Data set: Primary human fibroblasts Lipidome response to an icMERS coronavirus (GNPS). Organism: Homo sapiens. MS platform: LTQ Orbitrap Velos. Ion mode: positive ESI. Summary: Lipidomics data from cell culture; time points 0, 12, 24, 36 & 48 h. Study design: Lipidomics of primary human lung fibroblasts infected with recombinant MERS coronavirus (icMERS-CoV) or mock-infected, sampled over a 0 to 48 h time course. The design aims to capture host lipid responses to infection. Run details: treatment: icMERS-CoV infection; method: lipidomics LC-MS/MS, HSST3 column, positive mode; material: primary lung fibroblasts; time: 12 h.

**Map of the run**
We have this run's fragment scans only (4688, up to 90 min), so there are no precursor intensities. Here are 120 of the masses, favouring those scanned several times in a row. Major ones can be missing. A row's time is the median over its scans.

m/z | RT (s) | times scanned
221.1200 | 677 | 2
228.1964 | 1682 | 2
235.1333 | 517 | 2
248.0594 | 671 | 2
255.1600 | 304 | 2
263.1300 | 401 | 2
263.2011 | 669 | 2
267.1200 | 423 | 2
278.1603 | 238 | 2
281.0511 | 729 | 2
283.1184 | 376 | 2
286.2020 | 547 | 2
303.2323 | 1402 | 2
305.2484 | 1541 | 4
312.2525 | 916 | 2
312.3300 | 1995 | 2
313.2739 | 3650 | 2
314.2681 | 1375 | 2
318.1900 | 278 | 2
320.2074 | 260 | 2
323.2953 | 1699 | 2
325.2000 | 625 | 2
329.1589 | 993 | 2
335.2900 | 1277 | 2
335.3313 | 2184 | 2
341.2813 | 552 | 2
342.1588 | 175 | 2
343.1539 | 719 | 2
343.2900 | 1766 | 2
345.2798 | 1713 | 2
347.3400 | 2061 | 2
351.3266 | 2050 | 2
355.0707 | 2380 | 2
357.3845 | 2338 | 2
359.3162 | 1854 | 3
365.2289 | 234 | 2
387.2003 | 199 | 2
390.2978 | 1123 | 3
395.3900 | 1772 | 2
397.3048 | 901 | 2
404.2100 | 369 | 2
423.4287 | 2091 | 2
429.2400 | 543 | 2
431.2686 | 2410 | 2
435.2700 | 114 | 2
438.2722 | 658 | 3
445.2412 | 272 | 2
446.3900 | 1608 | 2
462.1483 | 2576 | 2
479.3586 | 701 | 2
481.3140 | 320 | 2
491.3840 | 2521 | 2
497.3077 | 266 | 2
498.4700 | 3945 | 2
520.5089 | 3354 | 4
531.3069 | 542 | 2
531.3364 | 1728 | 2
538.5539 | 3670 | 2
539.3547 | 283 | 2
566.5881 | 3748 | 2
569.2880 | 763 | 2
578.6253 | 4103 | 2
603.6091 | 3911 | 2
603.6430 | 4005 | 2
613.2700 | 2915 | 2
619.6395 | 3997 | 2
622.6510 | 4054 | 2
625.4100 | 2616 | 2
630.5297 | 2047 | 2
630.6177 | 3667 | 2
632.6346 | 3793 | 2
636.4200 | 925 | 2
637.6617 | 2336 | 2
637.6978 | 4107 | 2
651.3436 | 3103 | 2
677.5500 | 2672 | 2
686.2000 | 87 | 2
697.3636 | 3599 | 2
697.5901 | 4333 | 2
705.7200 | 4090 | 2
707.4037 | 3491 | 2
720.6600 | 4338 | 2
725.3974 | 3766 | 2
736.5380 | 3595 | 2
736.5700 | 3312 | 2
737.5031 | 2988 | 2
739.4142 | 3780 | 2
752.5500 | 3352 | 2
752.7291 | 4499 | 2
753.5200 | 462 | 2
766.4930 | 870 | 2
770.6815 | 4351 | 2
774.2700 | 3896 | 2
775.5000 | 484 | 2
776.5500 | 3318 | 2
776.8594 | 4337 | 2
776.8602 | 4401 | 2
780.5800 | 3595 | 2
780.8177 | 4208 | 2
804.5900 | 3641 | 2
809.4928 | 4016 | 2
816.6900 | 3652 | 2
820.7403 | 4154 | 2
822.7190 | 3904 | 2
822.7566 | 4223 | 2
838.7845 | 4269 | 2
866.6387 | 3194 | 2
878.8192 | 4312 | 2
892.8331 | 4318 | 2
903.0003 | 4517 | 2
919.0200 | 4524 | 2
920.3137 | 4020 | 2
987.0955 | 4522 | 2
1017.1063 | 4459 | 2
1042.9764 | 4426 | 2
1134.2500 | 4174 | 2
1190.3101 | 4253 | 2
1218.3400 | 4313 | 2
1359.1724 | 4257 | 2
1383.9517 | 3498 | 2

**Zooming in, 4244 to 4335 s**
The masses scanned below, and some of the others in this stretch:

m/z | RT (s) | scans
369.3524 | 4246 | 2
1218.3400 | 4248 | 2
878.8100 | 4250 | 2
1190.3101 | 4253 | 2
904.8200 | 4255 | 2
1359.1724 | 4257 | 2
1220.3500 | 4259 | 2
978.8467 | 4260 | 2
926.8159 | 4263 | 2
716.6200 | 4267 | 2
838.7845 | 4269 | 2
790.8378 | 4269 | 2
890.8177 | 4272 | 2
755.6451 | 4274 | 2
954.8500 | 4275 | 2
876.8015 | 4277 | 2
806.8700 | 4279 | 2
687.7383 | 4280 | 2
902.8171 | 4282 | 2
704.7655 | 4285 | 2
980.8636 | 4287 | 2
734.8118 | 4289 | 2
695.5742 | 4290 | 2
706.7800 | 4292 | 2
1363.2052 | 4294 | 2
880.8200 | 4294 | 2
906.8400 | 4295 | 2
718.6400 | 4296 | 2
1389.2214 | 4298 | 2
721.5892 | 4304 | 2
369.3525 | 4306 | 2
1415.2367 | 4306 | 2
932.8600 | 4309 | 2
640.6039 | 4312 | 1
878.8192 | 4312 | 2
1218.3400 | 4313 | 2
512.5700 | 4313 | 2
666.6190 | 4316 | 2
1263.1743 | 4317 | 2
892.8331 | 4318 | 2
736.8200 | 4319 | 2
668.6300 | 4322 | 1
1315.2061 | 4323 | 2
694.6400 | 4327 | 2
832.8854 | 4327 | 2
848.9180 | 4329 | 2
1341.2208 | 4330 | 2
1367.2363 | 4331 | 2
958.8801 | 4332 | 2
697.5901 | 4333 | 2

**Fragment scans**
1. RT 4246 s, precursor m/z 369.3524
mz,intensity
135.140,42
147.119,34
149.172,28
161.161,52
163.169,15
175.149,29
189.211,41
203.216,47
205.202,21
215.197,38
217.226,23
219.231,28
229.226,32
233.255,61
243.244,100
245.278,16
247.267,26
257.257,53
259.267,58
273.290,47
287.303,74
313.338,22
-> Composition C27H45+; not identified further. A better scan would help confirm this. Much of the strong signal is not assigned to this ion.

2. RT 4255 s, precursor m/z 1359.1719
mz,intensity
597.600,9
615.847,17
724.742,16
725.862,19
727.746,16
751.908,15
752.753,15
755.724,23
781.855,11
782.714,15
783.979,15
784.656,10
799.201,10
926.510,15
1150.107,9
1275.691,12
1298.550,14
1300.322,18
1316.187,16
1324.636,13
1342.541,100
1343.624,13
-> Tentative composition C94H152NO4+. Another ion of the same compound would help confirm this. Much of the strong signal is not assigned to this ion.

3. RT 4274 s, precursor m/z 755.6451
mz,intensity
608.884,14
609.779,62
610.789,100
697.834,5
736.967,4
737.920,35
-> Tentative composition C51H83N2O2+. Another ion of the same compound would help confirm this. Much of the strong signal is not assigned to this ion.

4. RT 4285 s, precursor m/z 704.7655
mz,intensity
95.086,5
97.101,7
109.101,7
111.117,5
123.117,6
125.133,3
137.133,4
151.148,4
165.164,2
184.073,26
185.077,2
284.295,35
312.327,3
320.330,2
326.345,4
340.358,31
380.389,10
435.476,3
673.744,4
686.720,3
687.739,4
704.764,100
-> Precursor loses NH3 to 687.739. By mass alone: 165.164 C12H21+, 125.133 C9H17+, 123.117 C9H15+, 111.117 C8H15+, 109.101 C8H13+, 97.101 C7H13+, 95.086 C7H11+.

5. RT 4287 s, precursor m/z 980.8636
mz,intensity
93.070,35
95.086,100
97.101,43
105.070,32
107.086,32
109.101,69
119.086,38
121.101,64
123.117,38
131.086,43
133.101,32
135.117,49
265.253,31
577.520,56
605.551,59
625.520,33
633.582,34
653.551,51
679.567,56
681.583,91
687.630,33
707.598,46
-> triacylglycerol; TG 60:6; C63H110O6; [M+NH4]+. Only the total of carbons and double bonds is known.
Peaks: m/z 93.070 C7H9+; m/z 95.086 C7H11+; m/z 97.101 C7H13+; m/z 105.070 C8H9+; m/z 107.086 C8H11+; m/z 109.101 C8H13+; m/z 119.086 C9H11+; m/z 121.101 C9H13+; m/z 123.117 C9H15+; m/z 131.086 C10H11+; m/z 133.101 C10H13+; m/z 135.117 C10H15+; m/z 265.253 C18H33O+; m/z 577.520 C37H69O4+; m/z 605.551 C39H73O4+; m/z 625.520 C41H69O4+; m/z 633.582 C41H77O4+; m/z 653.551 C43H73O4+; m/z 679.567 C45H75O4+; m/z 681.583 C45H77O4+; m/z 687.630 C45H83O4+; m/z 707.598 C47H79O4+

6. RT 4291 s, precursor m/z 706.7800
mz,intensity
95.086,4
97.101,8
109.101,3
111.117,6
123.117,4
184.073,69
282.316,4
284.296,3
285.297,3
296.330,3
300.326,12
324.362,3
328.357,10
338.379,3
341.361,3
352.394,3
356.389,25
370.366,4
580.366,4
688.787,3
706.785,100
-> By mass alone: 111.117 C8H15+, 97.101 C7H13+, 95.086 C7H11+.

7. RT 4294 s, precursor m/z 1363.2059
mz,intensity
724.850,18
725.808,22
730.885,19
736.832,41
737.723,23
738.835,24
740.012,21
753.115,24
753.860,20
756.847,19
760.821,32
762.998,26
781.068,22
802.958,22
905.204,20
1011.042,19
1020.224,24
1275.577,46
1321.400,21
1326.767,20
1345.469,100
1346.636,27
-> Composition C94H156NO4+; not identified further. Another ion of the same compound would help confirm this. Much of the strong signal is not assigned to this ion.

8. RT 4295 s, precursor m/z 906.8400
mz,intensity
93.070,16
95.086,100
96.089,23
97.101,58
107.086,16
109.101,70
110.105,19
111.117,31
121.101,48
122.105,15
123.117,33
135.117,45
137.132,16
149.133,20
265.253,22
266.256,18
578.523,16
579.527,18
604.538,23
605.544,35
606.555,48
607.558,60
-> Tentative composition C57H112NO6+. A better scan would help confirm this. (p = 0.67).
Peaks: m/z 93.070 C7H9+; m/z 95.086 C7H11+; m/z 97.101 C7H13+; m/z 107.086 C8H11+; m/z 109.101 C8H13+; m/z 111.117 C8H15+; m/z 121.101 C9H13+; m/z 123.117 C9H15+; m/z 135.117 C10H15+; m/z 137.132 C10H17+; m/z 149.133 C11H17+; m/z 265.253 C18H33O+

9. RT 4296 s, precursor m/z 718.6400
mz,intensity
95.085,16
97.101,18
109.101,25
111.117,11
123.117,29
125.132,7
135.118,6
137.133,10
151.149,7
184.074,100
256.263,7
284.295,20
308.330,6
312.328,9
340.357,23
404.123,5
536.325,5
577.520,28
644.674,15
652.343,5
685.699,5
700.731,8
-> By mass alone: 151.149 C11H19+, 135.118 C10H15+, 125.132 C9H17+, 123.117 C9H15+, 111.117 C8H15+, 109.101 C8H13+, 97.101 C7H13+.

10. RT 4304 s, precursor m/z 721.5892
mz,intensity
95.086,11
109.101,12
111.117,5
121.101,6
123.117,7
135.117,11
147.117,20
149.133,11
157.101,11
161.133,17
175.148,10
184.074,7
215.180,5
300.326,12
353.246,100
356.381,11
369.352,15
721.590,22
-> Tentatively the lipid CE 22:5 (C49H78O2, [M+Na]+). (p = 0.60).
Peaks: m/z 95.086 C7H11+; m/z 109.101 C8H13+; m/z 111.117 C8H15+; m/z 121.101 C9H13+; m/z 123.117 C9H15+; m/z 135.117 C10H15+; m/z 147.117 C11H15+; m/z 149.133 C11H17+; m/z 157.101 C12H13+; m/z 161.133 C12H17+; m/z 175.148 C13H19+; m/z 215.180 C16H23+; m/z 721.590 C49H78NaO2+ (precursor)

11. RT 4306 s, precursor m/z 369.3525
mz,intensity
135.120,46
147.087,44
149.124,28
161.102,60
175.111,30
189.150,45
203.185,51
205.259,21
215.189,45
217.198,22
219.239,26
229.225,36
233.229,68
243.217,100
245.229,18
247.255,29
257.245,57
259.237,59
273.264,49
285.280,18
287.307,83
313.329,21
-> Composition C27H45+; not identified further. A better scan would help confirm this. Much of the strong signal is not assigned to this ion.

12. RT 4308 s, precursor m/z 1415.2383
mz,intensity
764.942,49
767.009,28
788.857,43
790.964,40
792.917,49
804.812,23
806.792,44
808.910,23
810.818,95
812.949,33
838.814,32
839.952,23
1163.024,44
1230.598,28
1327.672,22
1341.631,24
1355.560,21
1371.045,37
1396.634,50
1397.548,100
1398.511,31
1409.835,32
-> Tentative composition C98H160NO4+. Another ion of the same compound would help confirm this. Much of the strong signal is not assigned to this ion.

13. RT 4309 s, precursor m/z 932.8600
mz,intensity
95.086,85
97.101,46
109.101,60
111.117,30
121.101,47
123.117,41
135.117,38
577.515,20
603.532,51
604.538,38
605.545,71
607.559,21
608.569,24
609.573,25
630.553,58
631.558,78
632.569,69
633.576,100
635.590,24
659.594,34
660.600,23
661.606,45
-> Composition C59H114NO6+; not identified further. (p = 0.98). Class: Glycerolipids.
Peaks: m/z 95.086 C7H11+; m/z 97.101 C7H13+; m/z 109.101 C8H13+; m/z 111.117 C8H15+; m/z 121.101 C9H13+; m/z 123.117 C9H15+; m/z 135.117 C10H15+; m/z 577.515 C37H69O4+; m/z 603.532 C39H71O4+; m/z 659.594 C43H79O4+

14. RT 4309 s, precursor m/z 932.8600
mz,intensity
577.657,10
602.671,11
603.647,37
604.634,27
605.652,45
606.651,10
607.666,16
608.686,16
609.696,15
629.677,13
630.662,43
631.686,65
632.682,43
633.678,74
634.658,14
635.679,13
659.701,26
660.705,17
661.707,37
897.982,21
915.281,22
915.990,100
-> Tentative composition C59H114NO6+. (p = 0.56).
Peaks: m/z 603.647 C42H83O+; m/z 604.634 C41H82NO+; m/z 606.651 C41H84NO+; m/z 659.701 C46H91O+; m/z 660.705 C45H90NO+

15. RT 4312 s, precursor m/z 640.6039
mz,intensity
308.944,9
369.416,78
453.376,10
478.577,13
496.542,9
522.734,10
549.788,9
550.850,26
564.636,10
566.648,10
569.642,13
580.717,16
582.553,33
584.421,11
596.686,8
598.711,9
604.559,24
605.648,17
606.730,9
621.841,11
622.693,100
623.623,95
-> Tentative composition C43H78NO2+. A better scan would help confirm this.

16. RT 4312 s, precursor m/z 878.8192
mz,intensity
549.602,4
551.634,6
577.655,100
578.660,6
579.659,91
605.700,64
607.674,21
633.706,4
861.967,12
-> Composition C55H108NO6+; not identified further. (p = 0.98). Class: Glycerolipids. A better scan would help confirm this.
Peaks: m/z 549.602 C38H77O+; m/z 605.700 C43H89+; m/z 607.674 C42H87O+

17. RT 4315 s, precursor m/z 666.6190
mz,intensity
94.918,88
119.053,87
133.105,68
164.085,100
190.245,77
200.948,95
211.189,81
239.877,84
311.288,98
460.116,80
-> Composition C45H80NO2+; not identified further. A better scan would help confirm this.

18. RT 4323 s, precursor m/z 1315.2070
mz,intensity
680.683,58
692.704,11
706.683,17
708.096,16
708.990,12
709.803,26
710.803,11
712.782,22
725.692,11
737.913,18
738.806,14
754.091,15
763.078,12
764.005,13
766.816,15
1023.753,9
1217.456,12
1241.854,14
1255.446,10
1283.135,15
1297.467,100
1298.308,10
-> Composition C90H156NO4+; not identified further. Another ion of the same compound would help confirm this. Much of the strong signal is not assigned to this ion.

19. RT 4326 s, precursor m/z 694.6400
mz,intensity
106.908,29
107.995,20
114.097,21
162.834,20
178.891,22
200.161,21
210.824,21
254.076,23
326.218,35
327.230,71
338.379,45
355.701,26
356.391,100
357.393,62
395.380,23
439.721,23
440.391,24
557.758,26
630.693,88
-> Tentative composition C47H82NO2+. The selected precursor is its M+2 isotope peak.

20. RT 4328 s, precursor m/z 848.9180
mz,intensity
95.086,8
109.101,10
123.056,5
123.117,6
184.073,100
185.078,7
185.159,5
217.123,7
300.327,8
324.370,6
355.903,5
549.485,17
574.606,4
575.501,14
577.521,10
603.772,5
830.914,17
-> By mass alone: 109.101 C8H13+, 95.086 C7H11+.

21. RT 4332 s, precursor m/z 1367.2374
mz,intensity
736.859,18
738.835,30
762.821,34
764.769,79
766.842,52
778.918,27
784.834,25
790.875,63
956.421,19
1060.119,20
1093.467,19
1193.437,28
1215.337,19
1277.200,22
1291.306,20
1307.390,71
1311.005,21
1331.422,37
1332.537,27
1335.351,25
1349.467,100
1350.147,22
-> Composition C94H160NO4+; not identified further. Another ion of the same compound would help confirm this. Much of the strong signal is not assigned to this ion.

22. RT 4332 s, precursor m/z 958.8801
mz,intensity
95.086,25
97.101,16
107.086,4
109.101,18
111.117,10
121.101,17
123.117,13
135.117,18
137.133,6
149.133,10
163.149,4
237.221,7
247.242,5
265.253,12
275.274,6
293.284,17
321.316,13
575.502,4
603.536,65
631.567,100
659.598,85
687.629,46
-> Level 3: TG 58:3 | C61H112O6 | [M+NH4]+. Sum composition; the individual chains are not resolved.
Peaks: m/z 95.086 C7H11+; m/z 97.101 C7H13+; m/z 107.086 C8H11+; m/z 109.101 C8H13+; m/z 111.117 C8H15+; m/z 121.101 C9H13+; m/z 123.117 C9H15+; m/z 135.117 C10H15+; m/z 137.133 C10H17+; m/z 149.133 C11H17+; m/z 163.149 C12H19+; m/z 237.221 C16H29O+; m/z 247.242 C18H31+; m/z 265.253 C18H33O+; m/z 275.274 C20H35+; m/z 293.284 C20H37O+; m/z 321.316 C22H41O+; m/z 575.502 C37H67O4+; m/z 603.536 C39H71O4+; m/z 631.567 C41H75O4+; m/z 659.598 C43H79O4+; m/z 687.629 C45H83O4+

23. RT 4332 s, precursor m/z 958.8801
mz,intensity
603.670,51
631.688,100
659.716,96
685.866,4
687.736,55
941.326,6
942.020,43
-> Tentative composition C61H116NO6+.

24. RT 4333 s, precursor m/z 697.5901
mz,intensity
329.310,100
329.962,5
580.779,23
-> Composition C47H78NaO2+; not identified further. A better scan would help confirm this. Much of the strong signal is not assigned to this ion.

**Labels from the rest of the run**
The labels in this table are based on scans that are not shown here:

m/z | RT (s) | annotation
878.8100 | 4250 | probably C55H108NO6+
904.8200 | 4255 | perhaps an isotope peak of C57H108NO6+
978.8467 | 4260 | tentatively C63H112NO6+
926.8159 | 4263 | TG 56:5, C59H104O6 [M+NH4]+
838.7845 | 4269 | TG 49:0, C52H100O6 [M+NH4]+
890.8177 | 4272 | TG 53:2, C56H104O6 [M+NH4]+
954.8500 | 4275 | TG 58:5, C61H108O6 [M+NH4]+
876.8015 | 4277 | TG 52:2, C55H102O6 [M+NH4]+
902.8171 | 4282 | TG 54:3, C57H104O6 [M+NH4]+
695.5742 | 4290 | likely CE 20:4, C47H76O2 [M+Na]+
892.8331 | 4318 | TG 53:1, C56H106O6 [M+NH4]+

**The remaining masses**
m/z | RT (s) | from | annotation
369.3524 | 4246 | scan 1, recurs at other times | probably C27H45+ (the spectrum may be mixed) (perhaps background, or a peak's tail)
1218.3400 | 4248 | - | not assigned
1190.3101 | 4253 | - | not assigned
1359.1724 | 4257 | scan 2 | tentatively C94H152NO4+ (the spectrum may be mixed)
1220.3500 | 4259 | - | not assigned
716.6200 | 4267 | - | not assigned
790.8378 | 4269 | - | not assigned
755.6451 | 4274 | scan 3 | tentatively C51H83N2O2+ (the spectrum may be mixed)
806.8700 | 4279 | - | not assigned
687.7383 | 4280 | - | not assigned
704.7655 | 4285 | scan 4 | not assigned
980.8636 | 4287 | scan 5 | TG 60:6, C63H110O6 [M+NH4]+
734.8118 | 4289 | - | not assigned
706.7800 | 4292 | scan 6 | not assigned
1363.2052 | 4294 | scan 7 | probably C94H156NO4+ (the spectrum may be mixed)
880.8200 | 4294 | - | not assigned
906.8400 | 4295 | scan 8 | tentatively C57H112NO6+
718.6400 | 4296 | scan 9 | not assigned
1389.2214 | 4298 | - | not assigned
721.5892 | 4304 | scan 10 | tentatively CE 22:5, C49H78O2 [M+Na]+
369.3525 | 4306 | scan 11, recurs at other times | probably C27H45+ (the spectrum may be mixed) (perhaps background, or a peak's tail)
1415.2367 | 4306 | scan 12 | tentatively C98H160NO4+ (the spectrum may be mixed)
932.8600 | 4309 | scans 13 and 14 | C59H114NO6+
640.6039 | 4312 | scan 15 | tentatively C43H78NO2+
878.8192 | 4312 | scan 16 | probably C55H108NO6+
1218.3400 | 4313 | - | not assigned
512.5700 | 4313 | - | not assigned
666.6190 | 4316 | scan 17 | probably C45H80NO2+
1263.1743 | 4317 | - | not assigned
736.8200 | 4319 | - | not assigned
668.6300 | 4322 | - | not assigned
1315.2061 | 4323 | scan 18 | probably C90H156NO4+ (the spectrum may be mixed)
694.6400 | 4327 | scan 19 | perhaps an isotope peak of C47H82NO2+
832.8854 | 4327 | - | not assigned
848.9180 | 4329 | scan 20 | not assigned
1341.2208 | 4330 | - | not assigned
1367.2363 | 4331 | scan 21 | probably C94H160NO4+ (the spectrum may be mixed)
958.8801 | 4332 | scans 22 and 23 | TG 58:3, C61H112O6 [M+NH4]+
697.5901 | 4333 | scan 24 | probably C47H78NaO2+ (the spectrum may be mixed)